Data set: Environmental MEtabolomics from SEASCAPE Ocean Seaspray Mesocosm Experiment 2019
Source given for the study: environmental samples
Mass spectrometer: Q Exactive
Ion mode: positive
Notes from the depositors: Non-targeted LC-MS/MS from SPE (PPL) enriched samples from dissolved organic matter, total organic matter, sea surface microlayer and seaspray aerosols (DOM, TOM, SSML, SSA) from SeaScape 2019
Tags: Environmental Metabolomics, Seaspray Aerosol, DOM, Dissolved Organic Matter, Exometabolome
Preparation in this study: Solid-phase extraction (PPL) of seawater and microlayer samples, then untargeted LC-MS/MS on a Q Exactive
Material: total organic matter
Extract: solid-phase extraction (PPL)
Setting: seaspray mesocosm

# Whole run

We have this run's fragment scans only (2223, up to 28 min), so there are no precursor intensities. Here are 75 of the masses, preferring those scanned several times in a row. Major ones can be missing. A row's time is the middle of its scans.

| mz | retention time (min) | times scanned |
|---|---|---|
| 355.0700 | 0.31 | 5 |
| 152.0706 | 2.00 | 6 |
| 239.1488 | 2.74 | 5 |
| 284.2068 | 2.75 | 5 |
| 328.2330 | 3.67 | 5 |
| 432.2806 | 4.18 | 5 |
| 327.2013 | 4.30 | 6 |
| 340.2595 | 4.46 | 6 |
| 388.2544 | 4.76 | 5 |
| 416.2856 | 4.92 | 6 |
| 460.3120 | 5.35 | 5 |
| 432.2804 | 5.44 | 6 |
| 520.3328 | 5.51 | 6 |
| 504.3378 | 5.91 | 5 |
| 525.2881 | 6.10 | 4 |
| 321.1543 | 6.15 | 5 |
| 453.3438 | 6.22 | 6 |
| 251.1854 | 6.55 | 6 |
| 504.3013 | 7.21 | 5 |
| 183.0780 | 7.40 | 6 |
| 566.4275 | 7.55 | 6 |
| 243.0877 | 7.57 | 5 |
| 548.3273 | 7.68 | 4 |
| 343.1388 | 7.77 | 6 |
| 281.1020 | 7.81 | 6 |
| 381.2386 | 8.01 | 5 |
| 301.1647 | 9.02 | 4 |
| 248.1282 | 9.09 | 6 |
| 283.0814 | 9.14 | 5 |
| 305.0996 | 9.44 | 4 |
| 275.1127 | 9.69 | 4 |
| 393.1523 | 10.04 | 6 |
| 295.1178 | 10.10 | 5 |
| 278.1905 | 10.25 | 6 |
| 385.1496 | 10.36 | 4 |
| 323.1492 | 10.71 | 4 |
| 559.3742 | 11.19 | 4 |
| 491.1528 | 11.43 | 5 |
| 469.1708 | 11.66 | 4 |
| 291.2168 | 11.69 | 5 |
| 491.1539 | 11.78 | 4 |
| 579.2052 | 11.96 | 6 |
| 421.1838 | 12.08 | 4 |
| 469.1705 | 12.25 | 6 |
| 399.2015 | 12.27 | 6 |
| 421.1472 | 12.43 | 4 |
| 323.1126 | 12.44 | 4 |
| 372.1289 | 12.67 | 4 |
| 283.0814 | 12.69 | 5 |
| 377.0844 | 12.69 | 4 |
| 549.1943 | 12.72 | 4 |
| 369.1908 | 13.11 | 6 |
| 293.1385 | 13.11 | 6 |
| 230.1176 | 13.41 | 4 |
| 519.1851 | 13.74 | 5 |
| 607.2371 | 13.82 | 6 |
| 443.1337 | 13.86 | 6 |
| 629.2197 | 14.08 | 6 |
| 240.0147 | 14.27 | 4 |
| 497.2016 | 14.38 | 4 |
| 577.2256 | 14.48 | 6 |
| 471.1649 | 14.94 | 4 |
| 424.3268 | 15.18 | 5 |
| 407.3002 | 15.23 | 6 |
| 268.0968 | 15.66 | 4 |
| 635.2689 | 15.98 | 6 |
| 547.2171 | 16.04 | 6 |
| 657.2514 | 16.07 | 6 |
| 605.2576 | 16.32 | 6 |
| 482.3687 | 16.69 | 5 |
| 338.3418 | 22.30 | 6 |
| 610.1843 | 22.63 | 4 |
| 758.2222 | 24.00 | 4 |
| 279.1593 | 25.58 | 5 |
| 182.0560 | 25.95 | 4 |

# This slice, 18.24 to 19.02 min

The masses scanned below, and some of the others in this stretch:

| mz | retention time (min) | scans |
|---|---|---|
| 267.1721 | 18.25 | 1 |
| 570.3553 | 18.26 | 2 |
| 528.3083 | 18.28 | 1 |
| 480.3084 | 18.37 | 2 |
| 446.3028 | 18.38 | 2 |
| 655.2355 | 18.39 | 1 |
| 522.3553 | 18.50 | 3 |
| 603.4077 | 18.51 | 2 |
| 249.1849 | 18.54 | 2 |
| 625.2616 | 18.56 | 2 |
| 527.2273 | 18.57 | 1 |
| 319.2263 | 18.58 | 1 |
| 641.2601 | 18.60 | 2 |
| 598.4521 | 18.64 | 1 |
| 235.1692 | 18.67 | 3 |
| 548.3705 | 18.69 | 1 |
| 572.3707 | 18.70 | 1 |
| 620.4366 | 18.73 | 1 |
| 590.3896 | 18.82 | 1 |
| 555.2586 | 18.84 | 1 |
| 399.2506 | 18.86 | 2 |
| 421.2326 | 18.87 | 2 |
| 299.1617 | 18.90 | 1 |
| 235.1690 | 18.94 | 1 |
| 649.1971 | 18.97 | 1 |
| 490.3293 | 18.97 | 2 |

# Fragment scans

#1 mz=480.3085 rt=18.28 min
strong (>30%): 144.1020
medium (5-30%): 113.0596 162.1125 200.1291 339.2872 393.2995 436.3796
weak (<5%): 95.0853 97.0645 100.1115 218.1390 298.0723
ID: Likely formula C23H46NO7P ([M+H]+, ion C23H47NO7P+). Estimated probability 0.92. Class: Glycerophospholipids. This scan alone may not settle the call.
Peak assignments:
  m/z 113.0596 C6H9O2+
  m/z 144.1020 C7H14NO2+
  m/z 162.1125 C7H16NO3+
  m/z 218.1390 C10H20NO4+

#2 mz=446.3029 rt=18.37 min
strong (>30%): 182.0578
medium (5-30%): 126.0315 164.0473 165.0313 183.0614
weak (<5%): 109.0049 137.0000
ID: Tentative composition C23H45NO5P+. Estimated probability 0.54.
Peak assignments:
  m/z 126.0315 C2H9NO3P+
  m/z 164.0473 C5H11NO3P+
  m/z 165.0313 C5H10O4P+
  m/z 182.0578 C5H13NO4P+

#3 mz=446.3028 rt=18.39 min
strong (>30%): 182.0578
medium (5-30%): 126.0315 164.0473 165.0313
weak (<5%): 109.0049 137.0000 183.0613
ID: Tentative composition C23H45NO5P+. Estimated probability 0.54.
Peak assignments:
  m/z 126.0315 C2H9NO3P+
  m/z 137.0000 C3H6O4P+
  m/z 164.0473 C5H11NO3P+
  m/z 165.0313 C5H10O4P+
  m/z 182.0578 C5H13NO4P+

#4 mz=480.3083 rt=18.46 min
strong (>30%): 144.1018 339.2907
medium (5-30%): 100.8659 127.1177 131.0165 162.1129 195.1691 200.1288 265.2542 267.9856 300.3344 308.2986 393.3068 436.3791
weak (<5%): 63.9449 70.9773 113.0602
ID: lysophosphatidylethanolamine; LPE 18:1; C23H46NO7P; [M+H]+.
Peak assignments:
  m/z 113.0602 C6H9O2+
  m/z 144.1018 C7H14NO2+
  m/z 162.1129 C7H16NO3+
  m/z 200.1288 C10H18NO3+

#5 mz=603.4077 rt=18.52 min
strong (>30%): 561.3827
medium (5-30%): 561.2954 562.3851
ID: Composition C30H60NaO10+; not identified further. Another ion of the same compound would help confirm this.

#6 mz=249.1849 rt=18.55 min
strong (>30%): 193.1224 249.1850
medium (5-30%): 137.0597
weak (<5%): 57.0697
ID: Likely 3',5'-Bis(tert-butyl)-4'-hydroxyacetophenone, CC(=O)c1cc(C(C)(C)C)c(O)c(C(C)(C)C)c1 (C16H24O2, [M+H]+). Estimated probability 0.85.
Possible structures for C16H24O2 [M+H]+ (probability):
  3',5'-Bis(tert-butyl)-4'-hydroxyacetophenone, CC(=O)c1cc(C(C)(C)C)c(O)c(C(C)(C)C)c1 85%
  1-(3,5-dibutyl-4-hydroxyphenyl)ethanone, CCCCc1cc(C(C)=O)cc(CCCC)c1O 4%
  something else 11%
Peak assignments:
  m/z 137.0597 C8H9O2+
  m/z 193.1224 C12H17O2+ from *c1cc(C(C)=O)cc(C(C)(C)C)c1O
  m/z 249.1850 precursor

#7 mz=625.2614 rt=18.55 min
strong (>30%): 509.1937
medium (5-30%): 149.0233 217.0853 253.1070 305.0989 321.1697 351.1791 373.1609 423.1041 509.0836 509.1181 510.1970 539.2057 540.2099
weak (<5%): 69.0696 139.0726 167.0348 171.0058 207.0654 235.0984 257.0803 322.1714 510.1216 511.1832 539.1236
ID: Tentative composition C32H42NaO11+. This scan alone may not settle the call. Estimated probability 0.75.
Peak assignments:
  m/z 149.0233 C8H5O3+
  m/z 217.0853 C13H13O3+
  m/z 253.1070 C13H17O5+
  m/z 305.0989 C14H18NaO6+
  m/z 321.1697 C18H25O5+
  m/z 351.1791 C19H27O6+
  m/z 373.1609 C19H26NaO6+
  m/z 423.1041 C21H20NaO8+

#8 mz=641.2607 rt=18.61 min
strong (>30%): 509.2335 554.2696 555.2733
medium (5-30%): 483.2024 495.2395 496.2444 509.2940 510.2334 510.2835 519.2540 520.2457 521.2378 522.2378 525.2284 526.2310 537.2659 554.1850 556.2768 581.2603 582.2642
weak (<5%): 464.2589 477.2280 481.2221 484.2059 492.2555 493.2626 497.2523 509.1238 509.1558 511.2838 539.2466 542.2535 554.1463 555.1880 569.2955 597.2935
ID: Tentative composition C35H37N4O8+. This scan alone may not settle the call.

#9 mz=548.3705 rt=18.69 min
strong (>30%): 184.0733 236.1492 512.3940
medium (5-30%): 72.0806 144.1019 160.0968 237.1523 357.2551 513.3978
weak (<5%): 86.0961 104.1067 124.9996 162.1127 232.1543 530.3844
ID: Lipid: LPC 20:2 (C28H54NO7P, [M+H]+).
Peak assignments:
  m/z 72.0806 C4H10N+
  m/z 144.1019 C7H14NO2+
  m/z 160.0968 C7H14NO3+
  m/z 184.0733 C5H15NO4P+
  m/z 232.1543 C11H22NO4+
  m/z 357.2551 C20H38O3P+

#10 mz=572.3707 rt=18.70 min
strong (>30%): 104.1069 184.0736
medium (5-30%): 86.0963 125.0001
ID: Level 3: LPC 22:4 | C30H54NO7P | [M+H]+.
Peak assignments:
  m/z 86.0963 C5H12N+
  m/z 104.1069 C5H14NO+
  m/z 125.0001 C2H6O4P+
  m/z 184.0736 C5H15NO4P+

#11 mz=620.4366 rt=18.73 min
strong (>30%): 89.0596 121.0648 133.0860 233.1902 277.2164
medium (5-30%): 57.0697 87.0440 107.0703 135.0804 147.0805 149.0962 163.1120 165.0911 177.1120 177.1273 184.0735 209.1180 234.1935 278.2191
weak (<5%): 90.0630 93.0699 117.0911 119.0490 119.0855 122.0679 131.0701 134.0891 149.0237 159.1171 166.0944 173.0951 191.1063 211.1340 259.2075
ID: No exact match. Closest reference: Nonoxynol-9, CCCCCCCCCc1ccc(OCCOCCOCCOCCOCCOCCOCCOCCOCCO)cc1 ([M+NH4]+ 634.4525), shifted by -14.0157 (-CH2). That gives C32H58O10 ([M+NH4]+). Most simply one CH2 fewer (demethylated form or lower homolog), position undetermined. The formula is firmer than the structure.
Peak assignments:
  m/z 57.0697 C4H9+
  m/z 87.0440 C4H7O2+
  m/z 89.0596 C4H9O2+
  m/z 93.0699 C7H9+
  m/z 107.0703 C4H11O3+
  m/z 119.0490 C8H7O+
  m/z 119.0855 C9H11+
  m/z 121.0648 C8H9O+
  m/z 131.0701 C6H11O3+
  m/z 133.0860 C6H13O3+
  m/z 135.0804 C9H11O+
  m/z 147.0805 C10H11O+
  m/z 149.0962 C10H13O+
  m/z 163.1120 C11H15O+
  m/z 165.0911 C10H13O2+
  m/z 177.1120 C8H17O4+
  m/z 191.1063 C12H15O2+
  m/z 209.1180 C12H17O3+
  m/z 233.1902 C16H25O+
  m/z 277.2164 C18H29O2+

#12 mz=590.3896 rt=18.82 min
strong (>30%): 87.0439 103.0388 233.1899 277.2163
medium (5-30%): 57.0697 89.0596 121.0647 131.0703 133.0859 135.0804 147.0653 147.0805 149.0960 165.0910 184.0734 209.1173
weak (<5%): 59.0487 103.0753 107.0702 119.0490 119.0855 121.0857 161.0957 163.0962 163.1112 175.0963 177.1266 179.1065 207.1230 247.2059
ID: Likely formula C30H52O10 ([M+NH4]+, ion C30H56NO10+). Estimated probability 0.98. Class: Benzene and substituted derivatives.
Possible structures for C30H52O10 [M+NH4]+ (probability):
  CC(C)(C)CC(C)(C)c1ccc(OCCOCCOCCOCCOCCOCCOCCOCC(=O)O)cc1 (in silico) 18%
  CCCCCCCCc1ccc(OCCOCCOCCOCCOCCOCCOCCOCC(=O)O)cc1 7%
  something else 75%
Peak assignments:
  m/z 57.0697 C4H9+
  m/z 87.0439 C4H7O2+
  m/z 89.0596 C4H9O2+
  m/z 103.0388 C4H7O3+
  m/z 121.0647 C8H9O+
  m/z 131.0703 C6H11O3+
  m/z 133.0859 C6H13O3+
  m/z 135.0804 C9H11O+
  m/z 147.0653 C6H11O4+
  m/z 147.0805 C10H11O+
  m/z 149.0960 C10H13O+
  m/z 165.0910 C10H13O2+
  m/z 175.0963 C8H15O4+
  m/z 209.1173 C12H17O3+
  m/z 233.1899 C16H25O+
  m/z 277.2163 C18H29O2+

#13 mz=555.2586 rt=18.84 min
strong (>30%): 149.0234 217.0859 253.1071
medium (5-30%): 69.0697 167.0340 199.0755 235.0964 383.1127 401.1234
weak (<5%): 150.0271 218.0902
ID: Level 4: C31H39O9+.
Peak assignments:
  m/z 69.0697 C5H9+
  m/z 149.0234 C8H5O3+
  m/z 167.0340 C8H7O4+
  m/z 199.0755 C13H11O2+
  m/z 217.0859 C13H13O3+
  m/z 235.0964 C13H15O4+
  m/z 253.1071 C13H17O5+
  m/z 383.1127 C21H19O7+
  m/z 401.1234 C21H21O8+

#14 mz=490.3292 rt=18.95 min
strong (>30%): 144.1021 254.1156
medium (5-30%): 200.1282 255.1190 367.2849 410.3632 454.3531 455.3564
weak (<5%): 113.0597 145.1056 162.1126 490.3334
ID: Formula candidates: C25H49NO6P+, score 0.70. The first would be C25H48NO6P as [M+H]+. Under C25H49NO6P+: assigned product ions: 410.3632 C25H48NO3+, 254.1156 C9H21NO5P+, 200.1282 C10H18NO3+, 162.1126 C7H16NO3+, 144.1021 C7H14NO2+. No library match.

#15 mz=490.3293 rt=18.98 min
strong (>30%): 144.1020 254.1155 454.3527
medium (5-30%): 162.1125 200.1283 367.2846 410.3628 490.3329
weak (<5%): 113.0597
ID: Losses from the precursor: HCl to 454.3527, HPO3 to 410.3628. Low-mass fragments fit 162.1125 C7H16NO3+, 144.1020 C7H14NO2+. Formula: undetermined. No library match.

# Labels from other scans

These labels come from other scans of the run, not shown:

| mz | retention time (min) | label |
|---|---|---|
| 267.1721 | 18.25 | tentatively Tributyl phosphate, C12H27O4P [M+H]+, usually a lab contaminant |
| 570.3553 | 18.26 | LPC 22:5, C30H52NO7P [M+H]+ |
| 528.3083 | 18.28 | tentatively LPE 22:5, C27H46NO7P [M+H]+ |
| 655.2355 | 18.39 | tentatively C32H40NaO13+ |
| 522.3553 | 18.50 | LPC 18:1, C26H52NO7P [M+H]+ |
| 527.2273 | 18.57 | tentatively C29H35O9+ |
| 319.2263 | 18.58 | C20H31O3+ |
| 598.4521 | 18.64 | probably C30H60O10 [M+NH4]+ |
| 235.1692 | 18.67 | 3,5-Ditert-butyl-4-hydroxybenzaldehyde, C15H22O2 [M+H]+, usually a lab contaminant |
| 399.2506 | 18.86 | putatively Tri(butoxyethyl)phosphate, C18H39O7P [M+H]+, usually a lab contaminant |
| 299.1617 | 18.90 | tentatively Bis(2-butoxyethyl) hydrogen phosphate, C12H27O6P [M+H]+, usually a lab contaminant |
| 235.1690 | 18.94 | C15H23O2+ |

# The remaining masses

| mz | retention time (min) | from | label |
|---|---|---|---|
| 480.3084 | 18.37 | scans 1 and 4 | LPE 18:1, C23H46NO7P [M+H]+ |
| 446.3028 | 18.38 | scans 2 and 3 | tentatively C23H45NO5P+ |
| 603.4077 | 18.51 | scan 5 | probably C30H60NaO10+ |
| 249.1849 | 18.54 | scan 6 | likely 3',5'-Bis(tert-butyl)-4'-hydroxyacetophenone, C16H24O2 [M+H]+, usually a lab contaminant |
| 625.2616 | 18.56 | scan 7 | tentatively C32H42NaO11+ |
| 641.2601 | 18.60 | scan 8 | tentatively C35H37N4O8+ |
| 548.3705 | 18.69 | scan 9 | LPC 20:2, C28H54NO7P [M+H]+ |
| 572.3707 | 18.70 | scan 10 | LPC 22:4, C30H54NO7P [M+H]+ |
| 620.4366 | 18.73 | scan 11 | probably C32H58O10 [M+NH4]+ |
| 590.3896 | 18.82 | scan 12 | probably C30H52O10 [M+NH4]+ |
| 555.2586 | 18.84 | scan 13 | C31H39O9+ |
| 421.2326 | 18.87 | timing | probably [M+Na]+ of the molecule that gives 399.2506 (putatively Tri(butoxyethyl)phosphate), usually a lab contaminant |
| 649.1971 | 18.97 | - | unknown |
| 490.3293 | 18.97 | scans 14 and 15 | unknown |

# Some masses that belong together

- At 18.86 min, 2 masses probably come from one molecule, putatively Tri(butoxyethyl)phosphate (C18H39O7P), usually a lab contaminant: 399.2506 [M+H]+ and 421.2326 [M+Na]+.